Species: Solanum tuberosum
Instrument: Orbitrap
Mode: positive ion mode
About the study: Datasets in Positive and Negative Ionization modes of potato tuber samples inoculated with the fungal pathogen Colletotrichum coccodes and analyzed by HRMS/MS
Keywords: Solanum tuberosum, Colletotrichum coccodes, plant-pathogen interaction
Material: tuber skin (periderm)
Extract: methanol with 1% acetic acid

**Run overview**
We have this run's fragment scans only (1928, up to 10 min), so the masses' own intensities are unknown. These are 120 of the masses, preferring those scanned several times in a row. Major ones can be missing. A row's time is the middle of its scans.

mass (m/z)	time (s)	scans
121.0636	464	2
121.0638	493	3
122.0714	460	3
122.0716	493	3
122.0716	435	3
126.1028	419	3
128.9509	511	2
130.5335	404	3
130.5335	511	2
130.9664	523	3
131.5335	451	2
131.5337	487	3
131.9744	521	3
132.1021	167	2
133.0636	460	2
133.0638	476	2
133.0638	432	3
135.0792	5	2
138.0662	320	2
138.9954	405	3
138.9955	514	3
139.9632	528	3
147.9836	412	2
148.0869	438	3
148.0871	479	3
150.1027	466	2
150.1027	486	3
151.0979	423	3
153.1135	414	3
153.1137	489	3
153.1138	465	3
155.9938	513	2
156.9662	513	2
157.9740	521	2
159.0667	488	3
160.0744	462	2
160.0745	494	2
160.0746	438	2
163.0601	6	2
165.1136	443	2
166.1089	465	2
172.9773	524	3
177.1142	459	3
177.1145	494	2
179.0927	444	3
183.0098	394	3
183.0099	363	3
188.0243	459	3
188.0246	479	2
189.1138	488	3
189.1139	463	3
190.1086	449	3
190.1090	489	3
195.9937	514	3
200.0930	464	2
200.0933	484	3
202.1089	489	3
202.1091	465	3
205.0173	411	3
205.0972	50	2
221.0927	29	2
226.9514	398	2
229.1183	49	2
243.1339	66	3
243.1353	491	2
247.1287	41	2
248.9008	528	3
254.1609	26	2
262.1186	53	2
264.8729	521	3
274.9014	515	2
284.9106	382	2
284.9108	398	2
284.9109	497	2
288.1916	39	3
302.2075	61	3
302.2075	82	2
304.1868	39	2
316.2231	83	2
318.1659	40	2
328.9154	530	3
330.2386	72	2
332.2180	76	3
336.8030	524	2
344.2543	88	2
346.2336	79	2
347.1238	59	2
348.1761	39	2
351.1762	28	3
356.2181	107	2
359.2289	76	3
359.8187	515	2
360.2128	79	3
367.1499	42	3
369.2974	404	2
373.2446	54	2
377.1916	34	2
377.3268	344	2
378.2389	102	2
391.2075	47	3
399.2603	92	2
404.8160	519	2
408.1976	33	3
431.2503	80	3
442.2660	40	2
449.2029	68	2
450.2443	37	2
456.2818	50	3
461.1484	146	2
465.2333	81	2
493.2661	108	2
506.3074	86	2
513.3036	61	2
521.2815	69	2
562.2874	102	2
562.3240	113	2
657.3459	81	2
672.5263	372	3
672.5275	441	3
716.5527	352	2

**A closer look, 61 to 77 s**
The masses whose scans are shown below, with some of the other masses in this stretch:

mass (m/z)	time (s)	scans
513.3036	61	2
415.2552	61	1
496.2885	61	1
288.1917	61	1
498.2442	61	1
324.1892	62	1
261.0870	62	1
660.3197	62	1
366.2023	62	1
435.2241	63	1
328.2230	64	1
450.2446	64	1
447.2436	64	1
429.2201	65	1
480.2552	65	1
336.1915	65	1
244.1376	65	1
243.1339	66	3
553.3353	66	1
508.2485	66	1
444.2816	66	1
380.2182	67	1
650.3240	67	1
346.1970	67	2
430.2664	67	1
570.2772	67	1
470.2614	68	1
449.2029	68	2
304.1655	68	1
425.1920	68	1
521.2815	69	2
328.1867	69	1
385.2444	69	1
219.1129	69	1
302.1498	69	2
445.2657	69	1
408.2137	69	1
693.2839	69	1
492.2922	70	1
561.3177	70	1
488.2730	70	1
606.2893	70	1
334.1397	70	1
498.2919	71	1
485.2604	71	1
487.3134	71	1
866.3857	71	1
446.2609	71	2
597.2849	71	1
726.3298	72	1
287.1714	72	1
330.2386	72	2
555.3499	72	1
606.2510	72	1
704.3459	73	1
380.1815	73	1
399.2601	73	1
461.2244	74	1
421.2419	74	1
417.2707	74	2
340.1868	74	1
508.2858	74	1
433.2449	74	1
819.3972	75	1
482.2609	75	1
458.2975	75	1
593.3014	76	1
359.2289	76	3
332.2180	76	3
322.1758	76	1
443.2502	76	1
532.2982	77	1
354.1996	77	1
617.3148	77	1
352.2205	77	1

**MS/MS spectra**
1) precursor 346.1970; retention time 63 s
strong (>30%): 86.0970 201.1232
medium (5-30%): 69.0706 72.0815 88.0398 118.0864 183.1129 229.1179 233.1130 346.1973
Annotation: C15H28N3O6+; most likely C15H27N3O6 as [M+H]+. No structure assigned. Estimated probability 1.00. Likely class: Polypeptides.
Peak formulas, by exact mass:
  69.0706 C5H9+
  72.0815 C4H10N+
  86.0970 C5H12N+
  88.0398 C3H6NO2+
  118.0864 C5H12NO2+
  183.1129 C9H15N2O2+
  201.1232 C9H17N2O3+
  229.1179 C10H17N2O4+
  233.1130 C9H17N2O5+
  346.1973 C15H28N3O6+ precursor
Possible structures for C15H27N3O6 [M+H]+ (probability):
  0.48 Ile-Asp-Val, CCC(C)C(N)C(=O)NC(CC(=O)O)C(=O)NC(C(=O)O)C(C)C
  0.17 Leu-Asp-Val, CC(C)CC(N)C(=O)NC(CC(=O)O)C(=O)NC(C(=O)O)C(C)C
  0.35 something else

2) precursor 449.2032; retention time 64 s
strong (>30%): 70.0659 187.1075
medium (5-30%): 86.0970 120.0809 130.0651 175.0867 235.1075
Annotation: C21H29N4O7+; most likely C21H28N4O7 as [M+H]+. No structure assigned. Estimated probability 1.00.
Peak formulas, by exact mass:
  70.0659 C4H8N+
  86.0970 C5H12N+
  120.0809 C8H10N+
  130.0651 C9H8N+
  175.0867 C10H11N2O+
  187.1075 C8H15N2O3+
  235.1075 C12H15N2O3+
Possible structures for C21H28N4O7 [M+H]+ (probability):
  0.23 CC(NC(=O)C1CCCN1C(=O)C(Cc1ccccc1)NC(=O)C(N)CC(=O)O)C(=O)O (in silico)
  0.77 something else

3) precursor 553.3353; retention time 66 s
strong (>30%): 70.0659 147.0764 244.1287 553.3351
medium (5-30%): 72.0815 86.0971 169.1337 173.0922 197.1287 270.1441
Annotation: Tentatively CC(C)CC(N)C(=O)N1CCCC1C(=O)NC(C(=O)N1CCCC1C(=O)NC(CCC(N)=O)C(=O)O)C(C)C or a related isomer (C26H44N6O7, [M+H]+). Estimated probability 0.52.
Peak formulas, by exact mass:
  70.0659 C4H8N+
  72.0815 C4H10N+
  86.0971 C5H12N+
  147.0764 C5H11N2O3+
  169.1337 C9H17N2O+
  173.0922 C7H13N2O3+
  197.1287 C10H17N2O2+
  244.1287 C10H18N3O4+
  270.1441 C10H18N6O3+•
  553.3351 C26H45N6O7+ precursor

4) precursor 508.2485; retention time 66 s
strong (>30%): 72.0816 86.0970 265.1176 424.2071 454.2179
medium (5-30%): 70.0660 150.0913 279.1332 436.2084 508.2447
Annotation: Neutral losses: 3 H2O to 454.2179. Small ions: 150.0913 C9H12NO+, 86.0970 C5H12N+. Often a marker: 86.0970 (leucine or isoleucine immonium); isomers are possible. No confident formula. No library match.

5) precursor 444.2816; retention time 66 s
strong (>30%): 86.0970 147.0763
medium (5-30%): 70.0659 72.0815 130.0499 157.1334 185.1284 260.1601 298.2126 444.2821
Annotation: C20H38N5O6+; most likely C20H37N5O6 as [M+H]+. No structure assigned. Estimated probability 0.99.
Peak formulas, by exact mass:
  70.0659 C4H8N+
  72.0815 C4H10N+
  86.0970 C5H12N+
  130.0499 C5H8NO3+
  147.0763 C5H11N2O3+
  157.1334 C8H17N2O+
  185.1284 C9H17N2O2+
  260.1601 C11H22N3O4+
  298.2126 C15H28N3O3+
  444.2821 C20H38N5O6+ precursor

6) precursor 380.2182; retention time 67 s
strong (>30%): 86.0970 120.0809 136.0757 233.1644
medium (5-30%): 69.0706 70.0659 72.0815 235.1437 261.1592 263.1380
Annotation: C19H30N3O5+; most likely C19H29N3O5 as [M+H]+. No structure assigned. Estimated probability 0.99. Likely class: Polypeptides.
Peak formulas, by exact mass:
  69.0706 C5H9+
  70.0659 C4H8N+
  72.0815 C4H10N+
  86.0970 C5H12N+
  120.0809 C8H10N+
  136.0757 C8H10NO+
  233.1644 C14H21N2O+
  235.1437 C13H19N2O2+
  261.1592 C15H21N2O2+
Possible structures for C19H29N3O5 [M+H]+ (probability):
  0.22 Ile-Phe-Thr, CCC(C)C(N)C(=O)NC(Cc1ccccc1)C(=O)NC(C(=O)O)C(C)O
  0.19 Leu-Phe-Thr, CC(C)CC(N)C(=O)NC(Cc1ccccc1)C(=O)NC(C(=O)O)C(C)O
  0.59 something else

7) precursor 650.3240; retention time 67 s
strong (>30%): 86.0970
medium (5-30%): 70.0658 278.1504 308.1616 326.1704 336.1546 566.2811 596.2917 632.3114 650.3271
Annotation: Neutral losses: 3 H2O to 596.2917. Small ions: 86.0970 C5H12N+. Often a marker: 86.0970 (leucine or isoleucine immonium); isomers are possible. No confident formula. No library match.

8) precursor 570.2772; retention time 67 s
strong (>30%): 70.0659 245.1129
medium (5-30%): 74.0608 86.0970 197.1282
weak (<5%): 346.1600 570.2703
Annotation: Tentative composition C25H40N5O10+. Estimated probability 0.51.
Peak formulas, by exact mass:
  70.0659 C4H8N+
  74.0608 C3H8NO+
  86.0970 C5H12N+
  197.1282 C10H17N2O2+
  245.1129 C10H17N2O5+

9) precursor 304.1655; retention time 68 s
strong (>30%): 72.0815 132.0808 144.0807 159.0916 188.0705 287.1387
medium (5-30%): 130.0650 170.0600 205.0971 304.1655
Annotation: [M+H]+ of C16H21N3O3; probably tryptophylvaline, CC(C)C(NC(=O)C(N)Cc1c[nH]c2ccccc12)C(=O)O or a near isomer. Estimated probability 0.73. Likely class: Carboxylic acids and derivatives.
Peak formulas, by exact mass:
  72.0815 C4H10N+
  130.0650 C9H8N+
  132.0808 C9H10N+
  144.0807 C10H10N+
  159.0916 C10H11N2+
  170.0600 C11H8NO+
  188.0705 C11H10NO2+
  205.0971 C11H13N2O2+ (C5H9NO lost)
  287.1387 C16H19N2O3+ (NH3 lost)
  304.1655 C16H22N3O3+ precursor

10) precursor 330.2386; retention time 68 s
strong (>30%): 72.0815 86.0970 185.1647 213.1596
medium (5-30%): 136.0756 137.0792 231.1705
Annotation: C16H32N3O4+; most likely C16H31N3O4 as [M+H]+. No structure assigned. Estimated probability 0.99.
Peak formulas, by exact mass:
  72.0815 C4H10N+
  86.0970 C5H12N+
  136.0756 C8H10NO+
  185.1647 C10H21N2O+
  213.1596 C11H21N2O2+
  231.1705 C11H23N2O3+ (C5H9NO lost)
Possible structures for C16H31N3O4 [M+H]+ (probability):
  0.11 Leu-Val-Val, CC(C)CC(N)C(=O)NC(C(=O)NC(C(=O)O)C(C)C)C(C)C
  0.05 Ile-Val-Val, CCC(C)C(N)C(=O)NC(C(=O)NC(C(=O)O)C(C)C)C(C)C
  0.05 Val-Ile-Val, CCC(C)C(NC(=O)C(N)C(C)C)C(=O)NC(C(=O)O)C(C)C
  0.03 Val-Leu-Val, CC(C)CC(NC(=O)C(N)C(C)C)C(=O)NC(C(=O)O)C(C)C
  0.76 something else

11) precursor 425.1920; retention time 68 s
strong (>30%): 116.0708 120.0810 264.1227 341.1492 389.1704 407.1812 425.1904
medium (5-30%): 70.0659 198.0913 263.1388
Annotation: C20H29N2O8+; most likely C20H28N2O8 as [M+H]+. No structure assigned. Estimated probability 0.96. Likely class: Carboxylic acids and derivatives.
Peak formulas, by exact mass:
  70.0659 C4H8N+
  116.0708 C5H10NO2+
  120.0810 C8H10N+
  198.0913 C13H12NO+
  263.1388 C14H19N2O3+
  264.1227 C14H18NO4+
  341.1492 C19H21N2O4+
  389.1704 C20H25N2O6+ (2 H2O lost)
  407.1812 C20H27N2O7+ (H2O lost)
  425.1904 C20H29N2O8+ precursor
Possible structures for C20H28N2O8 [M+H]+ (probability):
  0.13 O=C(CNC(Cc1ccccc1)C(=O)N1CCCC1C(=O)O)C(O)C(O)C(O)CO (in silico)
  0.04 O=C(O)C1CCCN1C(=O)C(Cc1ccccc1)NCC1(O)OC(CO)C(O)C1O (in silico)
  0.83 something else

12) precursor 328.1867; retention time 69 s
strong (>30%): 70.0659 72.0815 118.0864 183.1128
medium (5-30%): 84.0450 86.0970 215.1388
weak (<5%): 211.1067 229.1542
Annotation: C15H26N3O5+; most likely C15H25N3O5 as [M+H]+. No structure assigned. Estimated probability 0.90.
Peak formulas, by exact mass:
  70.0659 C4H8N+
  72.0815 C4H10N+
  84.0450 C4H6NO+
  86.0970 C5H12N+
  118.0864 C5H12NO2+
  183.1128 C9H15N2O2+
  215.1388 C10H19N2O3+
  229.1542 C11H21N2O3+ (C4H5NO2 lost)
Possible structures (probability):
  0.16 CC(C)C(NC(=O)C(NC(=O)C1CCC(=O)N1)C(C)C)C(=O)O as [M+H]+ (in silico)
  0.10 Glu-Val-Val, CC(C)C(NC(=O)C(NC(=O)C(N)CCC(=O)O)C(C)C)C(=O)O as [M+H-H2O]+
  0.74 something else

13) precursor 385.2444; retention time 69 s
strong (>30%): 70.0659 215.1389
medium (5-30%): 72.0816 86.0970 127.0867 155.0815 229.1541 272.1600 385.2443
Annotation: C18H33N4O5+; most likely C18H32N4O5 as [M+H]+. No structure assigned. Estimated probability 0.97. Likely class: Polypeptides.
Peak formulas, by exact mass:
  70.0659 C4H8N+
  72.0816 C4H10N+
  86.0970 C5H12N+
  127.0867 C6H11N2O+
  155.0815 C7H11N2O2+
  215.1389 C10H19N2O3+
  229.1541 C11H21N2O3+
  272.1600 C12H22N3O4+
  385.2443 C18H33N4O5+ precursor
Possible structures for C18H32N4O5 [M+H]+ (probability):
  0.11 CC(C)CC(N)C(=O)NCC(=O)N1CCCC1C(=O)NC(C(=O)O)C(C)C (in silico)
  0.09 CCC(C)C(N)C(=O)NCC(=O)N1CCCC1C(=O)NC(C(=O)O)C(C)C (in silico)
  0.80 something else

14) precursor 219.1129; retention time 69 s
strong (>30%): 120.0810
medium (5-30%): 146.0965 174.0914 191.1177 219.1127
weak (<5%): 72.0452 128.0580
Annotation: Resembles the [M+H-H2O]+ spectrum of Prolylyphenylalanine (O=C(O)C(Cc1ccccc1)N=C(O)C1CCCN1, m/z 245.1285); the precursor differs by -C2H2. 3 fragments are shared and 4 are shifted. Ion formula C12H15N2O2+. The link is tentative.
Peak formulas, by exact mass:
  72.0452 C3H6NO+
  120.0810 C8H10N+ (C4H5NO2 lost)
  146.0965 C10H12N+ (C2H3NO2 lost)
  191.1177 C11H15N2O+ (CO lost)
  219.1127 C12H15N2O2+ precursor

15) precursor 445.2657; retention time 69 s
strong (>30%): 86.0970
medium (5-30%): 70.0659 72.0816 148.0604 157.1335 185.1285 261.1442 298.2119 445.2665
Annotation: C20H37N4O7+; most likely C20H36N4O7 as [M+H]+. No structure assigned. Estimated probability 0.98.
Peak formulas, by exact mass:
  70.0659 C4H8N+
  72.0816 C4H10N+
  86.0970 C5H12N+
  148.0604 C5H10NO4+
  157.1335 C8H17N2O+
  185.1285 C9H17N2O2+
  261.1442 C11H21N2O5+
  298.2119 C15H28N3O3+
  445.2665 C20H37N4O7+ precursor

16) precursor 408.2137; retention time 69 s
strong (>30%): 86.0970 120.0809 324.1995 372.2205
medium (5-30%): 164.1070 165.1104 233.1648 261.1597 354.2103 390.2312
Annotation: Tentatively Leu-Phe-Glu, CC(C)CC(N)C(=O)NC(Cc1ccccc1)C(=O)NC(CCC(=O)O)C(=O)O or a related isomer (C20H29N3O6, [M+H]+). Estimated probability 0.50.
Peak formulas, by exact mass:
  86.0970 C5H12N+
  120.0809 C8H10N+
  164.1070 C10H14NO+
  233.1648 C14H21N2O+
  261.1597 C15H21N2O2+

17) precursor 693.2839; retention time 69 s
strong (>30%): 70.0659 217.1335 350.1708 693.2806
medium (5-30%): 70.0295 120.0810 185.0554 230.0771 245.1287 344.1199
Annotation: Small ions: 120.0810 C8H10N+. Often a marker: 120.0810 (phenylalanine immonium); isomers are possible. No confident formula. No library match.

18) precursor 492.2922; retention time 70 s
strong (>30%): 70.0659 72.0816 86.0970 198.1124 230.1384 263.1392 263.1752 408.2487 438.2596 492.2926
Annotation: C22H42N3O9+; most likely C22H41N3O9 as [M+H]+. No structure assigned. Estimated probability 0.78.
Peak formulas, by exact mass:
  70.0659 C4H8N+
  72.0816 C4H10N+
  86.0970 C5H12N+
  198.1124 C10H16NO3+
  230.1384 C11H20NO4+
  263.1392 C14H19N2O3+
  263.1752 C15H23N2O2+
  408.2487 C21H34N3O5+
  438.2596 C22H36N3O6+ (3 H2O lost)
  492.2926 C22H42N3O9+ precursor
Possible structures for C22H41N3O9 [M+H]+ (probability):
  0.12 CC(C)CC(NC(=O)C(NCC(=O)C(O)C(O)C(O)CO)C(C)C)C(=O)NC(C(=O)O)C(C)C (in silico)
  0.88 something else

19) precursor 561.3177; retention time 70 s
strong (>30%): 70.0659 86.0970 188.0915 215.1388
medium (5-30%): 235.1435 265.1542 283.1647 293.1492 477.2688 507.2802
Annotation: Small ions: 86.0970 C5H12N+. Often a marker: 86.0970 (leucine or isoleucine immonium); isomers are possible. No confident formula. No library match.

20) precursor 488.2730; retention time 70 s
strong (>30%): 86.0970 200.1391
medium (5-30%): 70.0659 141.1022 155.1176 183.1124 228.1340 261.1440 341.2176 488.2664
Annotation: C21H38N5O8+; most likely C21H37N5O8 as [M+H]+. No structure assigned. Estimated probability 0.98.
Peak formulas, by exact mass:
  70.0659 C4H8N+
  86.0970 C5H12N+
  141.1022 C7H13N2O+
  155.1176 C8H15N2O+
  183.1124 C9H15N2O2+
  200.1391 C9H18N3O2+
  228.1340 C10H18N3O3+
  261.1440 C11H21N2O5+
  488.2664 C21H38N5O8+ precursor

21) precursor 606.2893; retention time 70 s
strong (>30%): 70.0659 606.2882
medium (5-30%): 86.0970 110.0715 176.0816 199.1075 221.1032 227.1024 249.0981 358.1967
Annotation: Small ions: 110.0715 C5H8N3+, 86.0970 C5H12N+. Often a marker: 110.0715 (histidine immonium); isomers are possible. No confident formula. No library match.

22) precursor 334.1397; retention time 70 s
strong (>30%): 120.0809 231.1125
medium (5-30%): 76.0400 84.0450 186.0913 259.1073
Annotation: Tentatively Glu-Phe-Gly, NC(CCC(=O)O)C(=O)NC(Cc1ccccc1)C(=O)NCC(=O)O or a related isomer (C16H21N3O6, [M+H-H2O]+). Estimated probability 0.50.
Peak formulas, by exact mass:
  76.0400 C2H6NO2+
  84.0450 C4H6NO+
  120.0809 C8H10N+
  186.0913 C12H12NO+
  231.1125 C13H15N2O2+
  259.1073 C14H15N2O3+ (C2H5NO2 lost)

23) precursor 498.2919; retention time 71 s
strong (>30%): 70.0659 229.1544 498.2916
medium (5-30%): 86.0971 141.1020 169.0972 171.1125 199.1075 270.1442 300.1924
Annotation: C23H40N5O7+; most likely C23H39N5O7 as [M+H]+. No structure assigned. Estimated probability 0.99.
Peak formulas, by exact mass:
  70.0659 C4H8N+
  86.0971 C5H12N+
  141.1020 C7H13N2O+
  169.0972 C8H13N2O2+
  171.1125 C8H15N2O2+
  199.1075 C9H15N2O3+
  229.1544 C11H21N2O3+
  300.1924 C14H26N3O4+
  498.2916 C23H40N5O7+ precursor

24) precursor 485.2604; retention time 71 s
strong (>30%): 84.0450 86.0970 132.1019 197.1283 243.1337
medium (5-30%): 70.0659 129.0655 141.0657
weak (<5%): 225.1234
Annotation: Tentative composition C22H37N4O8+. Estimated probability 0.90. Likely class: Carboxylic acids and derivatives.
Peak formulas, by exact mass:
  70.0659 C4H8N+
  84.0450 C4H6NO+
  86.0970 C5H12N+
  129.0655 C5H9N2O2+
  132.1019 C6H14NO2+
  141.0657 C6H9N2O2+
  197.1283 C10H17N2O2+
  225.1234 C11H17N2O3+
  243.1337 C11H19N2O4+

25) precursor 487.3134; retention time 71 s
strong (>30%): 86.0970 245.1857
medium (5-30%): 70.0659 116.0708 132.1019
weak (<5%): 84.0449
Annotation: Tentative composition C23H43N4O7+. The call may need more than this one scan. Estimated probability 0.68.
Peak formulas, by exact mass:
  70.0659 C4H8N+
  84.0449 C4H6NO+
  86.0970 C5H12N+
  116.0708 C5H10NO2+
  132.1019 C6H14NO2+
  245.1857 C12H25N2O3+

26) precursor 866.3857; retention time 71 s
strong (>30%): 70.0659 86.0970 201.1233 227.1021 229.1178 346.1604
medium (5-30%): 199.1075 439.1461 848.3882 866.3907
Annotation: Small ions: 86.0970 C5H12N+. Often a marker: 86.0970 (leucine or isoleucine immonium); isomers are possible. No confident formula. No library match.

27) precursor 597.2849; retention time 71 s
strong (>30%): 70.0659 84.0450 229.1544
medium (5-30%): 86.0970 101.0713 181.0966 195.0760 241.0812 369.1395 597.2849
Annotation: C26H41N6O10+; most likely C26H40N6O10 as [M+H]+. No structure assigned. Estimated probability 0.82.
Peak formulas, by exact mass:
  70.0659 C4H8N+
  84.0450 C4H6NO+
  86.0970 C5H12N+
  101.0713 C4H9N2O+
  181.0966 C9H13N2O2+
  195.0760 C9H11N2O3+
  229.1544 C11H21N2O3+
  597.2849 C26H41N6O10+ precursor

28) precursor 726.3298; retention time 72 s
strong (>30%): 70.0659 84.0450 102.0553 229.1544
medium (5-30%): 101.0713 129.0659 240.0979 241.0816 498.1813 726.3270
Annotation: Small ions: 129.0659 C5H9N2O2+, 102.0553 C4H8NO2+, 101.0713 C4H9N2O+, 84.0450 C4H6NO+. Often a marker: 84.0450 (glutamate or glutamine fragment); isomers are possible. No confident formula. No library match.

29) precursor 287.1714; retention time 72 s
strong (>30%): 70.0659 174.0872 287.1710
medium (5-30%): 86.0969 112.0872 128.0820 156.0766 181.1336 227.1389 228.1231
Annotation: C12H23N4O4+; most likely C12H22N4O4 as [M+H]+. No structure assigned. Estimated probability 0.99. Likely class: Carboxylic acids and derivatives.
Peak formulas, by exact mass:
  70.0659 C4H8N+
  86.0969 C5H12N+
  112.0872 C5H10N3+
  128.0820 C5H10N3O+
  156.0766 C6H10N3O2+
  174.0872 C6H12N3O3+
  181.1336 C10H17N2O+
  227.1389 C11H19N2O3+ (CH4N2O lost)
  228.1231 C11H18NO4+ (CH5N3 lost)
  287.1710 C12H23N4O4+ precursor

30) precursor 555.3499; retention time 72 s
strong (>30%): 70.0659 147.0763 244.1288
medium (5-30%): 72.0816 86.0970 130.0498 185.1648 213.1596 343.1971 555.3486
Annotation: C26H47N6O7+; most likely C26H46N6O7 as [M+H]+. No structure assigned. Estimated probability 0.99.
Peak formulas, by exact mass:
  70.0659 C4H8N+
  72.0816 C4H10N+
  86.0970 C5H12N+
  130.0498 C5H8NO3+
  147.0763 C5H11N2O3+
  185.1648 C10H21N2O+
  213.1596 C11H21N2O2+
  244.1288 C10H18N3O4+
  343.1971 C15H27N4O5+
  555.3486 C26H47N6O7+ precursor

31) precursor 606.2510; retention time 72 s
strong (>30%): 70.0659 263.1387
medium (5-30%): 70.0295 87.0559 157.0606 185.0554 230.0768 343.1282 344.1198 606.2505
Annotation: Small ions: 157.0606 C6H9N2O3+, 87.0559 C3H7N2O+. No confident formula. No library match.

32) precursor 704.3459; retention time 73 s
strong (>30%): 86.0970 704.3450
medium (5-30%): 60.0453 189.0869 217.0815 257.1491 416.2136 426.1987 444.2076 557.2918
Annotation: Small ions: 86.0970 C5H12N+. Often a marker: 86.0970 (leucine or isoleucine immonium); isomers are possible. No confident formula. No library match.

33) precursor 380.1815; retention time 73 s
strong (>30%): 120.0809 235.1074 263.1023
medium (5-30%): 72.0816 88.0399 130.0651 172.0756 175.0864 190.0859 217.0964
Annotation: Tentatively Asp-Phe-Val, CC(C)C(NC(=O)C(Cc1ccccc1)NC(=O)C(N)CC(=O)O)C(=O)O or a related isomer (C18H25N3O6, [M+H]+). Estimated probability 0.66. Likely class: Polypeptides.
Peak formulas, by exact mass:
  72.0816 C4H10N+
  88.0399 C3H6NO2+
  120.0809 C8H10N+
  130.0651 C9H8N+
  172.0756 C11H10NO+
  175.0864 C10H11N2O+
  190.0859 C11H12NO2+
  235.1074 C12H15N2O3+
  263.1023 C13H15N2O4+

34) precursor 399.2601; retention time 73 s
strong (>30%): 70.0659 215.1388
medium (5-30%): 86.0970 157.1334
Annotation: C19H35N4O5+; most likely C19H34N4O5 as [M+H]+. No structure assigned. Estimated probability 1.00. Likely class: Polypeptides.
Peak formulas, by exact mass:
  70.0659 C4H8N+
  86.0970 C5H12N+
  157.1334 C8H17N2O+
  215.1388 C10H19N2O3+
Possible structures for C19H34N4O5 [M+H]+ (probability):
  0.13 CCC(C)C(NC(=O)C(C)N)C(=O)N1CCCC1C(=O)NC(C(=O)O)C(C)C (in silico)
  0.87 something else

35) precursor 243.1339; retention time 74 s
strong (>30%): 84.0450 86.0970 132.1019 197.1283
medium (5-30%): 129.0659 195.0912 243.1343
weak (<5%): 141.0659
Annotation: Level 3: related to the [M+H]+ ion of Pyroglutamylvaline, CC(C)C(NC(=O)C1CCC(=O)N1)C(=O)O, with +CH2 (+14.0157 Da). 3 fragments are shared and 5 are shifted. Ion C11H19N2O4+, neutral C11H18N2O4. Likely change: one more CH2 (methylated form or homolog). The link is tentative.
Peak formulas, by exact mass:
  84.0450 C4H6NO+
  86.0970 C5H12N+
  129.0659 C5H9N2O2+
  132.1019 C6H14NO2+
  197.1283 C10H17N2O2+ (CH2O2 lost)
  243.1343 C11H19N2O4+ precursor

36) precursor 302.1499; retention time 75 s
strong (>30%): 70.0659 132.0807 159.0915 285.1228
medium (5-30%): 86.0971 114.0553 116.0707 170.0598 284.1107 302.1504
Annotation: [M+H]+ of C16H19N3O3; probably trp-pro, NC(Cc1c[nH]c2ccccc12)C(=O)N1CCCC1C(=O)O or a near isomer. Estimated probability 0.79. Likely class: Carboxylic acids and derivatives.
Peak formulas, by exact mass:
  70.0659 C4H8N+
  86.0971 C5H12N+
  114.0553 C5H8NO2+
  116.0707 C5H10NO2+
  132.0807 C9H10N+
  159.0915 C10H11N2+
  170.0598 C11H8NO+
  285.1228 C16H17N2O3+ (NH3 lost)
  302.1504 C16H20N3O3+ precursor

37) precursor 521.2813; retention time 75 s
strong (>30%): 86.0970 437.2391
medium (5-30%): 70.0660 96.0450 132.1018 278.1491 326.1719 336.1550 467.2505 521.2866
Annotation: Neutral losses: 3 H2O to 467.2505. Small ions: 132.1018 C6H14NO2+, 96.0450 C5H6NO+, 86.0970 C5H12N+. Often a marker: 86.0970 (leucine or isoleucine immonium); isomers are possible. No confident formula. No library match.

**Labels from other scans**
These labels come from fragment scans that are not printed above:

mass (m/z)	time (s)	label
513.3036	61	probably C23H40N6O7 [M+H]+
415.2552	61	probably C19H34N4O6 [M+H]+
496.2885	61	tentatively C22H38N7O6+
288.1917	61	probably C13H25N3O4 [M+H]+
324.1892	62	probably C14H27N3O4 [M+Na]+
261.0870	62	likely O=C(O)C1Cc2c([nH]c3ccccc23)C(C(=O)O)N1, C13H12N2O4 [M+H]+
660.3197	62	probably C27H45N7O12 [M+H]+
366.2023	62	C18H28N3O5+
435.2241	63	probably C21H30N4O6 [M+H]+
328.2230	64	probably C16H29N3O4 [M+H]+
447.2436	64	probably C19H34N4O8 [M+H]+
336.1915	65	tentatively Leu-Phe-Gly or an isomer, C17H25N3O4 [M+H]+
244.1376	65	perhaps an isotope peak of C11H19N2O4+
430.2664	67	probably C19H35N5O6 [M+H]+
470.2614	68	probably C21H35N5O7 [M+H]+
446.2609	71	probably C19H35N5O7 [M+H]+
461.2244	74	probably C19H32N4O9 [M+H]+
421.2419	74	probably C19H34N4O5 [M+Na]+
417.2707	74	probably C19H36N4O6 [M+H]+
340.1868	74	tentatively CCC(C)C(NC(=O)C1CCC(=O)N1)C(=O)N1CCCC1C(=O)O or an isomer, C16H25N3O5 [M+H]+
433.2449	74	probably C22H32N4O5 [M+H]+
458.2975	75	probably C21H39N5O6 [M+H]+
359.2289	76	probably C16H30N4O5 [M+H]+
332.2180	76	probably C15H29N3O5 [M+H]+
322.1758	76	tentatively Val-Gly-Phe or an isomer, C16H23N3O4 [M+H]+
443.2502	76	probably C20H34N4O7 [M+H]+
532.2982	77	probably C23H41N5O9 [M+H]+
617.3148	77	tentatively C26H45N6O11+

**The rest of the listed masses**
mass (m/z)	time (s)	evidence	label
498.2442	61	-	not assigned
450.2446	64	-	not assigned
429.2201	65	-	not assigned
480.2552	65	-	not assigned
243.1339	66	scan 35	probably C11H18N2O4 [M+H]+
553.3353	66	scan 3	tentatively CC(C)CC(N)C(=O)N1CCCC1C(=O)NC(C(=O)N1CCCC1C(=O)NC(CCC(N)=O)C(=O)O)C(C)C or an isomer, C26H44N6O7 [M+H]+
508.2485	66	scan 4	not assigned
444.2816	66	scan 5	probably C20H37N5O6 [M+H]+
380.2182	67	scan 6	probably C19H29N3O5 [M+H]+
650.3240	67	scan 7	not assigned
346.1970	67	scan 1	probably C15H27N3O6 [M+H]+
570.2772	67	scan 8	tentatively C25H40N5O10+
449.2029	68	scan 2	probably C21H28N4O7 [M+H]+
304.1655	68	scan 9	likely tryptophylvaline or an isomer, C16H21N3O3 [M+H]+
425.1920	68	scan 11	probably C20H28N2O8 [M+H]+
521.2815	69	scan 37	not assigned
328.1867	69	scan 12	probably C15H25N3O5 [M+H]+
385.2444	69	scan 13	probably C18H32N4O5 [M+H]+
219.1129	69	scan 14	C12H15N2O2+
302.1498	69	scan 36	likely trp-pro or an isomer, C16H19N3O3 [M+H]+
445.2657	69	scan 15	probably C20H36N4O7 [M+H]+
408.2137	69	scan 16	tentatively Leu-Phe-Glu or an isomer, C20H29N3O6 [M+H]+
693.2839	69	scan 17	not assigned
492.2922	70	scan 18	probably C22H41N3O9 [M+H]+
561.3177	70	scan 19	not assigned
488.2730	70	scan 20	probably C21H37N5O8 [M+H]+
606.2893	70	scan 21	not assigned
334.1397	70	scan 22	tentatively Glu-Phe-Gly or an isomer, C16H21N3O6 [M+H-H2O]+
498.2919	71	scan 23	probably C23H39N5O7 [M+H]+
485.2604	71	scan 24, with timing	probably [2M+H]+ of the molecule that gives 243.1339 (C11H18N2O4)
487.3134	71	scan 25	tentatively C23H43N4O7+
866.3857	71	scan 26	not assigned
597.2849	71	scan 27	probably C26H40N6O10 [M+H]+
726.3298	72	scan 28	not assigned
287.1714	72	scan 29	probably C12H22N4O4 [M+H]+
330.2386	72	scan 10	probably C16H31N3O4 [M+H]+
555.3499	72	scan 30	probably C26H46N6O7 [M+H]+
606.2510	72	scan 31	not assigned
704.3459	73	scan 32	not assigned
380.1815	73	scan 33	tentatively Asp-Phe-Val or an isomer, C18H25N3O6 [M+H]+
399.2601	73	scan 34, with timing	probably [M+H-H2O]+ of the molecule that gives 417.2707 (C19H36N4O6)
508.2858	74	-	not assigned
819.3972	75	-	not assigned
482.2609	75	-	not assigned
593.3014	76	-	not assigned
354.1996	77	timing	probably [M+Na]+ of the molecule that gives 332.2180 (C15H29N3O5)
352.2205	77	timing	probably [M+Na]+ of the molecule that gives 330.2386 (C16H31N3O4)

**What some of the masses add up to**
- At 66 s, 2 masses probably come from one molecule, C11H18N2O4: 243.1339 [M+H]+ and 485.2604 [2M+H]+.
- At 72 s, 2 masses probably come from one molecule, C16H31N3O4: 330.2386 [M+H]+ and 352.2205 [M+Na]+.
- At 74 s, 2 masses probably come from one molecule, C19H36N4O6: 417.2707 [M+H]+ and 399.2601 [M+H-H2O]+.
- At 76 s, 2 masses probably come from one molecule, C15H29N3O5: 332.2180 [M+H]+ and 354.1996 [M+Na]+.